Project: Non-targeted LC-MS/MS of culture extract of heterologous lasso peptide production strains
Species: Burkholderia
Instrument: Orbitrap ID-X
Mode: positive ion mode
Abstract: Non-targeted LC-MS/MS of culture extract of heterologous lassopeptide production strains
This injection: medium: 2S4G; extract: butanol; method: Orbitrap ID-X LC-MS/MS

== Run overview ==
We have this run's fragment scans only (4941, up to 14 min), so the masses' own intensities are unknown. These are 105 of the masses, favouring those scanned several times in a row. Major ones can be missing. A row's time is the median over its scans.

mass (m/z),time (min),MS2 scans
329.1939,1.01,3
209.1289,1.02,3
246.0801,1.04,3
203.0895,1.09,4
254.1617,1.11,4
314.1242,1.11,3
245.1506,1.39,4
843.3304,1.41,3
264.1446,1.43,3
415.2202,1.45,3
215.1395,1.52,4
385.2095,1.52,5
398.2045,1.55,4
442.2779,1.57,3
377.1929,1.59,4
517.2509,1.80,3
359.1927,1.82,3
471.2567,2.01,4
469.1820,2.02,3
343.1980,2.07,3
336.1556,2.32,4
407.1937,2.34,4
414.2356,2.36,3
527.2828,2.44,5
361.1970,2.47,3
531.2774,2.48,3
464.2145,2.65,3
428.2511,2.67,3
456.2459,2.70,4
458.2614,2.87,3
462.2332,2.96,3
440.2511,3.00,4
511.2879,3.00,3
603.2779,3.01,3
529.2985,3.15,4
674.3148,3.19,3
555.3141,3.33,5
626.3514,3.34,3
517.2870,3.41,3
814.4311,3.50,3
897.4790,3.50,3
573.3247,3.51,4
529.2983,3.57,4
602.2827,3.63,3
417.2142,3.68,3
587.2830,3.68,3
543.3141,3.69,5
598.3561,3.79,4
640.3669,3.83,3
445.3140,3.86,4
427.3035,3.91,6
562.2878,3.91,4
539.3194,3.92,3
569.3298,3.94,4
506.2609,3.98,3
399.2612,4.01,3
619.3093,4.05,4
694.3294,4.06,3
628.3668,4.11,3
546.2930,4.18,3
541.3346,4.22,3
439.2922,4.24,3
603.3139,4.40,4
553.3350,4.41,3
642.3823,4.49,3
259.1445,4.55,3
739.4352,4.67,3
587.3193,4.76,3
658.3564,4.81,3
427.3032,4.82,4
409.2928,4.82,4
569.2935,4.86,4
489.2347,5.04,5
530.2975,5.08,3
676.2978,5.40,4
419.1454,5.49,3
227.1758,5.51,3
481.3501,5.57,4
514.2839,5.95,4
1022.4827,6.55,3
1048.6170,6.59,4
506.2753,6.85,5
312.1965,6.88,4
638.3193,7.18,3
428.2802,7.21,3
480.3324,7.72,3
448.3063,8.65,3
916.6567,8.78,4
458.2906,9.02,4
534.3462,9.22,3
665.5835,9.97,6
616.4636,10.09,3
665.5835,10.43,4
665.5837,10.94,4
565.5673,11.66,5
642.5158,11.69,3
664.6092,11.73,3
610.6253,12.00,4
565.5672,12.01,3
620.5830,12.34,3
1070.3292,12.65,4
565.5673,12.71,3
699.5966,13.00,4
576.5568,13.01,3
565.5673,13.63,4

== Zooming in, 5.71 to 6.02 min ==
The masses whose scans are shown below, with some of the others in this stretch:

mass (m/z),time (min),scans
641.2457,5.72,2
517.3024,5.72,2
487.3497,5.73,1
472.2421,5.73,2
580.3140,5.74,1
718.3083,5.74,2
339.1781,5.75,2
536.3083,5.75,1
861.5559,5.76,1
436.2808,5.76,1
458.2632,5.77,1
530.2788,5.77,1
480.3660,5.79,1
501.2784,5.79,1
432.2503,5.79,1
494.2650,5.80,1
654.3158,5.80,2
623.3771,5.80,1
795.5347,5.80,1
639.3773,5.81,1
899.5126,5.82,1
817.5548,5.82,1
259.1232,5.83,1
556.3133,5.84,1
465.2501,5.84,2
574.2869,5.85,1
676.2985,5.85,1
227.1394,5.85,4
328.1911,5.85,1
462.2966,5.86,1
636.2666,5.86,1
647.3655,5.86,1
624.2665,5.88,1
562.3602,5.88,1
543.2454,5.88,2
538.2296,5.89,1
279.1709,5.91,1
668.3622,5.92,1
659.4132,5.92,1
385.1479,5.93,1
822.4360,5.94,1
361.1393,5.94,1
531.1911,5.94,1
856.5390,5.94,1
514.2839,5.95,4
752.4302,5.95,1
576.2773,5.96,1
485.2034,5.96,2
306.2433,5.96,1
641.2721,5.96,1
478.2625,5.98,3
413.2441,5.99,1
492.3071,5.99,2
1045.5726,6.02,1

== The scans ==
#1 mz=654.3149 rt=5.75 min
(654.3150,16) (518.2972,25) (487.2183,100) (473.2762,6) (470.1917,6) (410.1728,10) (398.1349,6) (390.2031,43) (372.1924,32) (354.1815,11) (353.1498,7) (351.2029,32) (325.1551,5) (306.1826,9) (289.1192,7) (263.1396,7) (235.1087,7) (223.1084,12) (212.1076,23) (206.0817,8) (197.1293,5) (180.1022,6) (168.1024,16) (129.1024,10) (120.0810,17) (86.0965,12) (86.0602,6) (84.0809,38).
C33H44N5O9+; most likely C33H43N5O9 as [M+H]+. No structure assigned. Confidence 0.95.
Peak formulas, by exact mass:
  654.3150 C33H44N5O9+ (precursor)
  518.2972 C26H40N5O6+
  487.2183 C24H31N4O7+
  470.1917 C24H28N3O7+
  398.1349 C20H20N3O6+
  390.2031 C20H28N3O5+
  372.1924 C20H26N3O4+
  354.1815 C20H24N3O3+
  353.1498 C20H21N2O4+
  325.1551 C19H21N2O3+
  289.1192 C15H17N2O4+
  263.1396 C14H19N2O3+
  235.1087 C12H15N2O3+
  223.1084 C11H15N2O3+
  212.1076 C14H14NO+
  206.0817 C11H12NO3+
  197.1293 C10H17N2O2+
  180.1022 C10H14NO2+
  168.1024 C9H14NO2+
  129.1024 C6H13N2O+
  120.0810 C8H10N+
  86.0965 C5H12N+
  86.0602 C4H8NO+
  84.0809 C5H10N+

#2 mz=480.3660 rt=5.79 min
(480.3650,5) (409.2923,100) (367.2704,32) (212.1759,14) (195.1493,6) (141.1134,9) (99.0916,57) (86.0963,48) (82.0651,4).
Fragments with one fitting formula: 141.1134 C6H13N4+, 99.0916 C5H11N2+, 86.0963 C5H12N+. Commonly read as 86.0963 (leucine or isoleucine immonium), though other structures fit. No formula scored well. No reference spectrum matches.

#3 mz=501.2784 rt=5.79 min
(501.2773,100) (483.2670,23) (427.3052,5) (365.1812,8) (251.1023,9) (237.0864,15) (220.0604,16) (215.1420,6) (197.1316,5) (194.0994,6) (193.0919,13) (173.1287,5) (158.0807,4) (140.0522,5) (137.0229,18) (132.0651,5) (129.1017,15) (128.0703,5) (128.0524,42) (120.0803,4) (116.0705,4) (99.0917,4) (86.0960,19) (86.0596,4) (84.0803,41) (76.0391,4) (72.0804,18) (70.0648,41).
Formula C28H40N2O4S ([M+H]+), rings plus double bonds: 10. No structure assigned.
Peak formulas, by exact mass:
  501.2773 C28H41N2O4S+ (precursor)
  483.2670 C28H39N2O3S+
  365.1812 C23H27NOS+•
  251.1023 C12H15N2O4+
  237.0864 C11H13N2O4+
  220.0604 C11H10NO4+
  194.0994 C11H16NS+
  193.0919 C11H15NS+•
  173.1287 C8H17N2O2+
  158.0807 C7H12NO3+
  140.0522 C7H10NS+
  137.0229 C7H5O3+
  132.0651 C5H10NO3+
  129.1017 C6H13N2O+
  128.0703 C6H10NO2+
  128.0524 C6H10NS+
  120.0803 C8H10N+
  116.0705 C5H10NO2+
  99.0917 C5H11N2+
  86.0960 C5H12N+
  86.0596 C4H8NO+
  84.0803 C5H10N+
  76.0391 C2H6NO2+
  72.0804 C4H10N+
  70.0648 C4H8N+

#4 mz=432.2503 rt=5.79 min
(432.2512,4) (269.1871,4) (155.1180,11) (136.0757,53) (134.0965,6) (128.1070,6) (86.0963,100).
Tentative composition C23H34N3O5+. Confidence 0.69.
Peak formulas, by exact mass:
  432.2512 C23H34N3O5+ (precursor)
  269.1871 C14H25N2O3+
  155.1180 C8H15N2O+
  136.0757 C8H10NO+
  134.0965 C9H12N+
  128.1070 C7H14NO+
  86.0963 C5H12N+

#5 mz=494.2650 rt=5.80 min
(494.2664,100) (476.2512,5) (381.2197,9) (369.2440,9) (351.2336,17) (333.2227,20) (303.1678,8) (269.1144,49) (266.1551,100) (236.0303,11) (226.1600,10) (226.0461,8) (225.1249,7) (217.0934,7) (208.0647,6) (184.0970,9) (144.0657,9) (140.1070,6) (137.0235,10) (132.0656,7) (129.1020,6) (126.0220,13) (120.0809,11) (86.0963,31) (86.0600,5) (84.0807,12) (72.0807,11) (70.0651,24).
Fragments with one fitting formula: 144.0657 C6H10NO3+, 140.1070 C8H14NO+, 132.0656 C5H10NO3+, 129.1020 C6H13N2O+, 120.0809 C8H10N+, 86.0963 C5H12N+, 86.0600 C4H8NO+, 84.0807 C5H10N+, 72.0807 C4H10N+, 70.0651 C4H8N+. Commonly read as 86.0963 (leucine or isoleucine immonium), 70.0651 (proline immonium), though other structures fit. No formula scored well. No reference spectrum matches.

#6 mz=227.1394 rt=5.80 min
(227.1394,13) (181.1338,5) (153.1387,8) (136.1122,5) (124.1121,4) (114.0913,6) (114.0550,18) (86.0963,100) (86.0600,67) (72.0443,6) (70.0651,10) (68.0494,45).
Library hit: cyclo(L-Leu-L-4-Hyp); C11H18N2O3; [M+H]+; C1(=O)C(CC(C)C)NC(=O)C2CC(O)CN12. Isomers are not excluded. Compound class: Organic acids and derivatives > Carboxylic acids and derivatives.
Peak formulas, by exact mass:
  227.1394 C11H19N2O3+ (precursor)
  181.1338 C10H17N2O+
  153.1387 C9H17N2+
  136.1122 C9H14N+
  114.0913 C6H12NO+
  114.0550 C5H8NO2+
  86.0963 C5H12N+
  86.0600 C4H8NO+
  68.0494 C4H6N+

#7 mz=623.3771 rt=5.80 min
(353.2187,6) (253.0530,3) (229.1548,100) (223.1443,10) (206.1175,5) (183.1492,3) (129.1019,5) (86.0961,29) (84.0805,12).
C30H51N6O8+; most likely C30H50N6O8 as [M+H]+. No structure assigned. Confidence 0.81.
Peak formulas, by exact mass:
  353.2187 C17H29N4O4+
  229.1548 C11H21N2O3+
  223.1443 C12H19N2O2+
  206.1175 C12H16NO2+
  129.1019 C6H13N2O+
  86.0961 C5H12N+
  84.0805 C5H10N+

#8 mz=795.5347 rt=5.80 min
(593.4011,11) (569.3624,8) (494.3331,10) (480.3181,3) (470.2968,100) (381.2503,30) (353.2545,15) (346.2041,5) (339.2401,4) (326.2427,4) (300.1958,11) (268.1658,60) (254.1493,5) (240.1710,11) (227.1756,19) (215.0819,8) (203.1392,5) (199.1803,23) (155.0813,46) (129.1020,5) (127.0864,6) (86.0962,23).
Tentative composition C39H71N8O9+. Confidence 0.65.
Peak formulas, by exact mass:
  593.4011 C30H53N6O6+
  569.3624 C22H49N8O9+
  470.2968 C22H40N5O6+
  300.1958 C19H26NO2+
  268.1658 C13H22N3O3+
  254.1493 C12H20N3O3+
  240.1710 C12H22N3O2+
  227.1756 C12H23N2O2+
  215.0819 C12H11N2O2+
  203.1392 C9H19N2O3+
  199.1803 C11H23N2O+
  155.0813 C7H11N2O2+
  129.1020 C6H13N2O+
  127.0864 C6H11N2O+
  86.0962 C5H12N+

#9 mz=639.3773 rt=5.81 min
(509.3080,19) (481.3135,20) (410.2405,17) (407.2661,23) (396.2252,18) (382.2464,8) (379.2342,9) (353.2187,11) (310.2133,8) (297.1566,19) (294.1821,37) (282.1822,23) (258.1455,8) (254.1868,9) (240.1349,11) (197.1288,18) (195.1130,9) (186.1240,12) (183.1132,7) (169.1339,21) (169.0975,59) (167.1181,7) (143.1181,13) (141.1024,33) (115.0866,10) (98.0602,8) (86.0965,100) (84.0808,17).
Fragments with one fitting formula: 169.1339 C9H17N2O+, 169.0975 C8H13N2O2+, 167.1181 C9H15N2O+, 143.1181 C7H15N2O+, 141.1024 C7H13N2O+, 115.0866 C5H11N2O+, 98.0602 C5H8NO+, 86.0965 C5H12N+, 84.0808 C5H10N+. Commonly read as 86.0965 (leucine or isoleucine immonium), 84.0808 (lysine or pipecolate immonium), though other structures fit. No formula scored well. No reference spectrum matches.

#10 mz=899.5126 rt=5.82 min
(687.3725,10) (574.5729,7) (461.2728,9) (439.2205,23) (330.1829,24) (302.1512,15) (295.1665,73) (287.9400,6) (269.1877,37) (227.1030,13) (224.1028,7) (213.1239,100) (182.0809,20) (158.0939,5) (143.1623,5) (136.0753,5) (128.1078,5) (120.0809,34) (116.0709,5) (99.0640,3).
C46H71N6O12+; most likely C23H35N3O6 as [2M+H]+. No structure assigned. This ion alone may not settle the call. Confidence 0.73.
Peak formulas, by exact mass:
  461.2728 C19H37N6O7+
  227.1030 C10H15N2O4+
  224.1028 C10H14N3O3+
  213.1239 C10H17N2O3+
  182.0809 C9H12NO3+
  136.0753 C8H10NO+
  128.1078 C7H14NO+
  120.0809 C8H10N+
  116.0709 C5H10NO2+

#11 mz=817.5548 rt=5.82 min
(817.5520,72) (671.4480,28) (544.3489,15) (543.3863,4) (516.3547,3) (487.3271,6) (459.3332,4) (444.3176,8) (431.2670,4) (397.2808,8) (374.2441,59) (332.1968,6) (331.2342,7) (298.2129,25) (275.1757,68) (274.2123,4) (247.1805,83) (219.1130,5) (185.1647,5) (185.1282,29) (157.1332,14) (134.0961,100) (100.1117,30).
Fragments with one fitting formula: 157.1332 C8H17N2O+, 134.0961 C9H12N+, 100.1117 C6H14N+. No formula scored well. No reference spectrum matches.

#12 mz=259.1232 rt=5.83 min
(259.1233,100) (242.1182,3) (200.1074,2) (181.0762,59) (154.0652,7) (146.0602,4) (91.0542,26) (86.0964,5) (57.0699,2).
C18H15N2+; most likely C18H14N2 as [M+H]+. No structure assigned. Confidence 0.96.
Possible structures for C18H14N2 [M+H]+ (probability):
  1-benzyl-9H-pyrido[3,4-b]indole, c1ccc(Cc2nccc3c2[nH]c2ccccc23)cc1, p=0.16
  Marinoquinoline C, c1ccc(Cc2nc3ccccc3c3cc[nH]c23)cc1, p=0.07
  none of these, p=0.77
Peak formulas, by exact mass:
  259.1233 C18H15N2+ (precursor)
  181.0762 C12H9N2+
  154.0652 C11H8N+
  91.0542 C7H7+

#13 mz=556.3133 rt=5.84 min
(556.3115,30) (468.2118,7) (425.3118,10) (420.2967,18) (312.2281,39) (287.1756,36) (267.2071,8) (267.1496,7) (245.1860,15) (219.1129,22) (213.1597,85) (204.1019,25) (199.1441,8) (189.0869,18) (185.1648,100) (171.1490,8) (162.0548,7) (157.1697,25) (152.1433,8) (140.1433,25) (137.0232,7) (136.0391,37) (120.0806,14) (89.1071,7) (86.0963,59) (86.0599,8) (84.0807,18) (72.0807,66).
C29H42N5O6+; most likely C29H41N5O6 as [M+H]+. No structure assigned. Confidence 0.78.
Peak formulas, by exact mass:
  556.3115 C29H42N5O6+ (precursor)
  468.2118 C25H30N3O6+
  420.2967 C22H38N5O3+
  312.2281 C16H30N3O3+
  287.1756 C17H23N2O2+
  267.2071 C15H27N2O2+
  267.1496 C17H19N2O+
  245.1860 C12H25N2O3+
  219.1129 C12H15N2O2+
  213.1597 C11H21N2O2+
  204.1019 C12H14NO2+
  199.1441 C10H19N2O2+
  189.0869 C7H13N2O4+
  185.1648 C10H21N2O+
  171.1490 C9H19N2O+
  162.0548 C9H8NO2+
  157.1697 C9H21N2+
  152.1433 C10H18N+
  140.1433 C9H18N+
  137.0232 C7H5O3+
  136.0391 C7H6NO2+
  120.0806 C8H10N+
  89.1071 C4H13N2+
  86.0963 C5H12N+
  86.0599 C4H8NO+
  84.0807 C5H10N+
  72.0807 C4H10N+

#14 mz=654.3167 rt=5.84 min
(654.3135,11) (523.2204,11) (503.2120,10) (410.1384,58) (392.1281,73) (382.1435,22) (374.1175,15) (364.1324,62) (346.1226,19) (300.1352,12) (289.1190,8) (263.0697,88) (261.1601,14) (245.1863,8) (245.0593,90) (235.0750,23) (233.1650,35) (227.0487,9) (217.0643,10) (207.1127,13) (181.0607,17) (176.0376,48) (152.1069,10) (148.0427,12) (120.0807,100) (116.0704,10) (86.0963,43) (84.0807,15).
Tentative composition C33H44N5O9+. This scan alone may not settle the call. Confidence 0.69.
Peak formulas, by exact mass:
  654.3135 C33H44N5O9+ (precursor)
  346.1226 C25H16NO+
  300.1352 C16H18N3O3+
  289.1190 C15H17N2O4+
  263.0697 C17H11O3+
  261.1601 C15H21N2O2+
  245.1863 C12H25N2O3+
  245.0593 C17H9O2+
  235.0750 C16H11O2+
  233.1650 C14H21N2O+
  217.0643 C16H9O+
  207.1127 C11H15N2O2+
  181.0607 C8H9N2O3+
  152.1069 C9H14NO+
  120.0807 C8H10N+
  116.0704 C5H10NO2+
  86.0963 C5H12N+
  84.0807 C5H10N+

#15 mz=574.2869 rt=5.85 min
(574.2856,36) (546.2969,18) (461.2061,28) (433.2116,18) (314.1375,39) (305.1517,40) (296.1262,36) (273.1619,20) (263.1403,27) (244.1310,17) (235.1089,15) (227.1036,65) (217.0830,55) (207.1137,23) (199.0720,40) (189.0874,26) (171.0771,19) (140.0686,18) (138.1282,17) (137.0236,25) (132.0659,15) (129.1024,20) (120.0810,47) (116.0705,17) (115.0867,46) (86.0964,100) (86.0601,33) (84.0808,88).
Fragments with one fitting formula: 171.0771 C7H11N2O3+, 138.1282 C9H16N+, 132.0659 C5H10NO3+, 129.1024 C6H13N2O+, 120.0810 C8H10N+, 116.0705 C5H10NO2+, 115.0867 C5H11N2O+, 86.0964 C5H12N+, 86.0601 C4H8NO+, 84.0808 C5H10N+. Commonly read as 120.0810 (phenylalanine immonium), 86.0964 (leucine or isoleucine immonium), 84.0808 (lysine or pipecolate immonium), though other structures fit. No formula scored well. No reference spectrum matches.

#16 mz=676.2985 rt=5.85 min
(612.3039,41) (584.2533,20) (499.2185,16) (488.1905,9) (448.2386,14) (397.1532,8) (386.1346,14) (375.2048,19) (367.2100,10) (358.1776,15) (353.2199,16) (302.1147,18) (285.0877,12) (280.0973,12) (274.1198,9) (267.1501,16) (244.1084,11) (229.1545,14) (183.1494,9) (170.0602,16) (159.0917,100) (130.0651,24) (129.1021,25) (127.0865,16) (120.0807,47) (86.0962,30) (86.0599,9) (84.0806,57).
Elutes with scan 1, and together they fit one molecule, C33H43N5O9, as [M+H]+ there and [M+Na]+ here. Going by this scan only: Fragments with one fitting formula: 159.0917 C10H11N2+, 130.0651 C9H8N+, 129.1021 C6H13N2O+, 127.0865 C6H11N2O+, 120.0807 C8H10N+, 86.0962 C5H12N+, 86.0599 C4H8NO+, 84.0806 C5H10N+. Commonly read as 159.0917 (tryptophan immonium), 130.0651 (indole methylene), 120.0807 (phenylalanine immonium), though other structures fit. Ranked ion formulas (unconfirmed): C36H46N5O4S2+ 0.09. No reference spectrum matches.

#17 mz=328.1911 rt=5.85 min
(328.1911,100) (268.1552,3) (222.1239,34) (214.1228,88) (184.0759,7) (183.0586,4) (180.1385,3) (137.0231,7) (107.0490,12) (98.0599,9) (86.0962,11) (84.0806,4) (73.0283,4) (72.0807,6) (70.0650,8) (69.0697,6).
Composition C20H26NO3+; not identified further. Confidence 0.99.
Peak formulas, by exact mass:
  328.1911 C20H26NO3+ (precursor)
  214.1228 C14H16NO+
  184.0759 C12H10NO+
  137.0231 C7H5O3+
  107.0490 C7H7O+
  98.0599 C5H8NO+
  86.0962 C5H12N+
  84.0806 C5H10N+
  73.0283 C3H5O2+
  72.0807 C4H10N+
  70.0650 C4H8N+
  69.0697 C5H9+

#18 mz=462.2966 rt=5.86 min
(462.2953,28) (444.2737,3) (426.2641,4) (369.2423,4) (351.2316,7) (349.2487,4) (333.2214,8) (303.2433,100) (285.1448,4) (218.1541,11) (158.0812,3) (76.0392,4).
Tentative composition C25H40N3O5+. Confidence 0.65.
Peak formulas, by exact mass:
  462.2953 C25H40N3O5+ (precursor)
  351.2316 C24H31O2+
  333.2214 C24H29O+
  303.2433 C19H31N2O+
  218.1541 C14H20NO+

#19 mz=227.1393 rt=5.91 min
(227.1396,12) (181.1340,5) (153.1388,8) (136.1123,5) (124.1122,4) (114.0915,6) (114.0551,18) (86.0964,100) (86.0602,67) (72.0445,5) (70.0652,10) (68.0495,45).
Level 3: C11H18N2O3 | [M+H]+ | cyclo(L-Leu-L-4-Hyp) or isomer | CC(C)CC1NC(=O)C2CC(O)CN2C1=O. Class: Organic acids and derivatives / Carboxylic acids and derivatives.
Peak formulas, by exact mass:
  227.1396 C11H19N2O3+ (precursor)
  181.1340 C10H17N2O+
  153.1388 C9H17N2+
  136.1123 C9H14N+
  124.1122 C8H14N+
  114.0915 C6H12NO+
  114.0551 C5H8NO2+
  86.0964 C5H12N+
  86.0602 C4H8NO+
  72.0445 C3H6NO+
  70.0652 C4H8N+
  68.0495 C4H6N+

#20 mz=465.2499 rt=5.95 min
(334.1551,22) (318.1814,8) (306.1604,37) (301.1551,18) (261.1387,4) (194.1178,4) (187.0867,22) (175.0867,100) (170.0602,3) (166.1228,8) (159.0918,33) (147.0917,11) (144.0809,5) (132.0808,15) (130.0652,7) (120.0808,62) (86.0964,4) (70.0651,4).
[M+H]+ of C26H32N4O4; a weak lead is CCC(C)C(NC(=O)C(Cc1c[nH]c2ccccc12)NC(=O)C(N)Cc1ccccc1)C(=O)O or something close to it. Confidence 0.52.
Possible structures for C26H32N4O4 [M+H]+ (probability):
  CCC(C)C(NC(=O)C(Cc1c[nH]c2ccccc12)NC(=O)C(N)Cc1ccccc1)C(=O)O, p=0.08
  CC(C)CC(NC(=O)C(Cc1c[nH]c2ccccc12)NC(=O)C(N)Cc1ccccc1)C(=O)O, p=0.04
  none of these, p=0.88
Peak formulas, by exact mass:
  334.1551 C20H20N3O2+
  318.1814 C17H24N3O3+
  306.1604 C19H20N3O+
  301.1551 C17H21N2O3+
  194.1178 C11H16NO2+
  187.0867 C11H11N2O+
  175.0867 C10H11N2O+
  166.1228 C10H16NO+
  159.0918 C10H11N2+
  147.0917 C9H11N2+
  144.0809 C10H10N+
  132.0808 C9H10N+
  130.0652 C9H8N+
  120.0808 C8H10N+

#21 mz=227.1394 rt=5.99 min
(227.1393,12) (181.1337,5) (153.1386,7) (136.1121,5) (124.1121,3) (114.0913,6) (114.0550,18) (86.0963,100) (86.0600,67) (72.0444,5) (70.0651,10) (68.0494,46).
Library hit: cyclo(L-Leu-L-4-Hyp); C11H18N2O3; [M+H]+; CC(C)CC1NC(=O)C2CC(O)CN2C1=O. A positional isomer or stereoisomer could give the same spectrum. Compound class: Organic acids and derivatives > Carboxylic acids and derivatives.
Peak formulas, by exact mass:
  227.1393 C11H19N2O3+ (precursor)
  181.1337 C10H17N2O+
  153.1386 C9H17N2+
  136.1121 C9H14N+
  124.1121 C8H14N+
  114.0913 C6H12NO+
  114.0550 C5H8NO2+
  86.0963 C5H12N+
  86.0600 C4H8NO+
  72.0444 C3H6NO+
  70.0651 C4H8N+
  68.0494 C4H6N+

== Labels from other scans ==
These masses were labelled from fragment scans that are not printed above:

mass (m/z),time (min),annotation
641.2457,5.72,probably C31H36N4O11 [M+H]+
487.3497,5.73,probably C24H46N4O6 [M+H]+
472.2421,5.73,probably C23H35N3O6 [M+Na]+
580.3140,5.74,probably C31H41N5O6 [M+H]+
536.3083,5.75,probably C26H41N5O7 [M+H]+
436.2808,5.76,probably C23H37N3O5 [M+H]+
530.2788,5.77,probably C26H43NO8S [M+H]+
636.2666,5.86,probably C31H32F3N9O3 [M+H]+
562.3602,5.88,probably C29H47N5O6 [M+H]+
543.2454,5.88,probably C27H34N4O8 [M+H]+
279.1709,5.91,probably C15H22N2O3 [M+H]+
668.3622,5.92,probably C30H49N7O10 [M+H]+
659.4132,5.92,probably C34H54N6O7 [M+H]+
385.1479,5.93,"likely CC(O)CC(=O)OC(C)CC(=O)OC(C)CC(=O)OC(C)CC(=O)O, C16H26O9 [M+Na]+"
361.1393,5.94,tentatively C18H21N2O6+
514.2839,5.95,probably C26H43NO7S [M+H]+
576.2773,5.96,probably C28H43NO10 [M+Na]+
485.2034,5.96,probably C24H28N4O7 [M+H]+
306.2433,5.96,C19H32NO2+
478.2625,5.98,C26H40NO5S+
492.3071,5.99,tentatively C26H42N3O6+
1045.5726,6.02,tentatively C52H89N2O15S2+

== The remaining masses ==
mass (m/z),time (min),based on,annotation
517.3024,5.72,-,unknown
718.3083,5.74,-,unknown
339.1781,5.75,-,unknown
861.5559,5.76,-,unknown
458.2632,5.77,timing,probably [M+Na]+ of the molecule that gives 436.2808 (C23H37N3O5)
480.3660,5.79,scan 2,unknown
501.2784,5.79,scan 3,probably C28H40N2O4S [M+H]+
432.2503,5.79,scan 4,tentatively C23H34N3O5+
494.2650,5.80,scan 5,unknown
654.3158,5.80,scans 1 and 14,probably C33H43N5O9 [M+H]+
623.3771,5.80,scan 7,probably C30H50N6O8 [M+H]+
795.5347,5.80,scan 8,tentatively C39H71N8O9+
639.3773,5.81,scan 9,unknown
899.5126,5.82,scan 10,probably C23H35N3O6 [2M+H]+
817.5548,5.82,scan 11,unknown
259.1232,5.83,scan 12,probably C18H14N2 [M+H]+
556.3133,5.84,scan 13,probably C29H41N5O6 [M+H]+
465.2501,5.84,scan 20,"tentatively CCC(C)C(NC(=O)C(Cc1c[nH]c2ccccc12)NC(=O)C(N)Cc1ccccc1)C(=O)O or an isomer, C26H32N4O4 [M+H]+"
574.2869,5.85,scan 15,unknown
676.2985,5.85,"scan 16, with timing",probably [M+Na]+ of the molecule that gives 654.3158 (C33H43N5O9)
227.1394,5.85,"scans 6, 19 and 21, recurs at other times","putatively cyclo(L-Leu-L-4-Hyp) or an isomer, C11H18N2O3 [M+H]+ (perhaps background, or a peak's tail)"
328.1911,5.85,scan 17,C20H26NO3+
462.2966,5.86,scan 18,tentatively C25H40N3O5+
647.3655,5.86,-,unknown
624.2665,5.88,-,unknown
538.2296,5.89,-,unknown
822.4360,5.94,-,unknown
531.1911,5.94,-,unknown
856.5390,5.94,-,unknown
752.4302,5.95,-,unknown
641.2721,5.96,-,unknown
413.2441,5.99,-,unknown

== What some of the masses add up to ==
- At 5.76 min, 2 masses probably come from one molecule, C23H37N3O5: 436.2808 [M+H]+ and 458.2632 [M+Na]+.
- At 5.80 min, 2 masses probably come from one molecule, C33H43N5O9: 654.3158 [M+H]+ and 676.2985 [M+Na]+.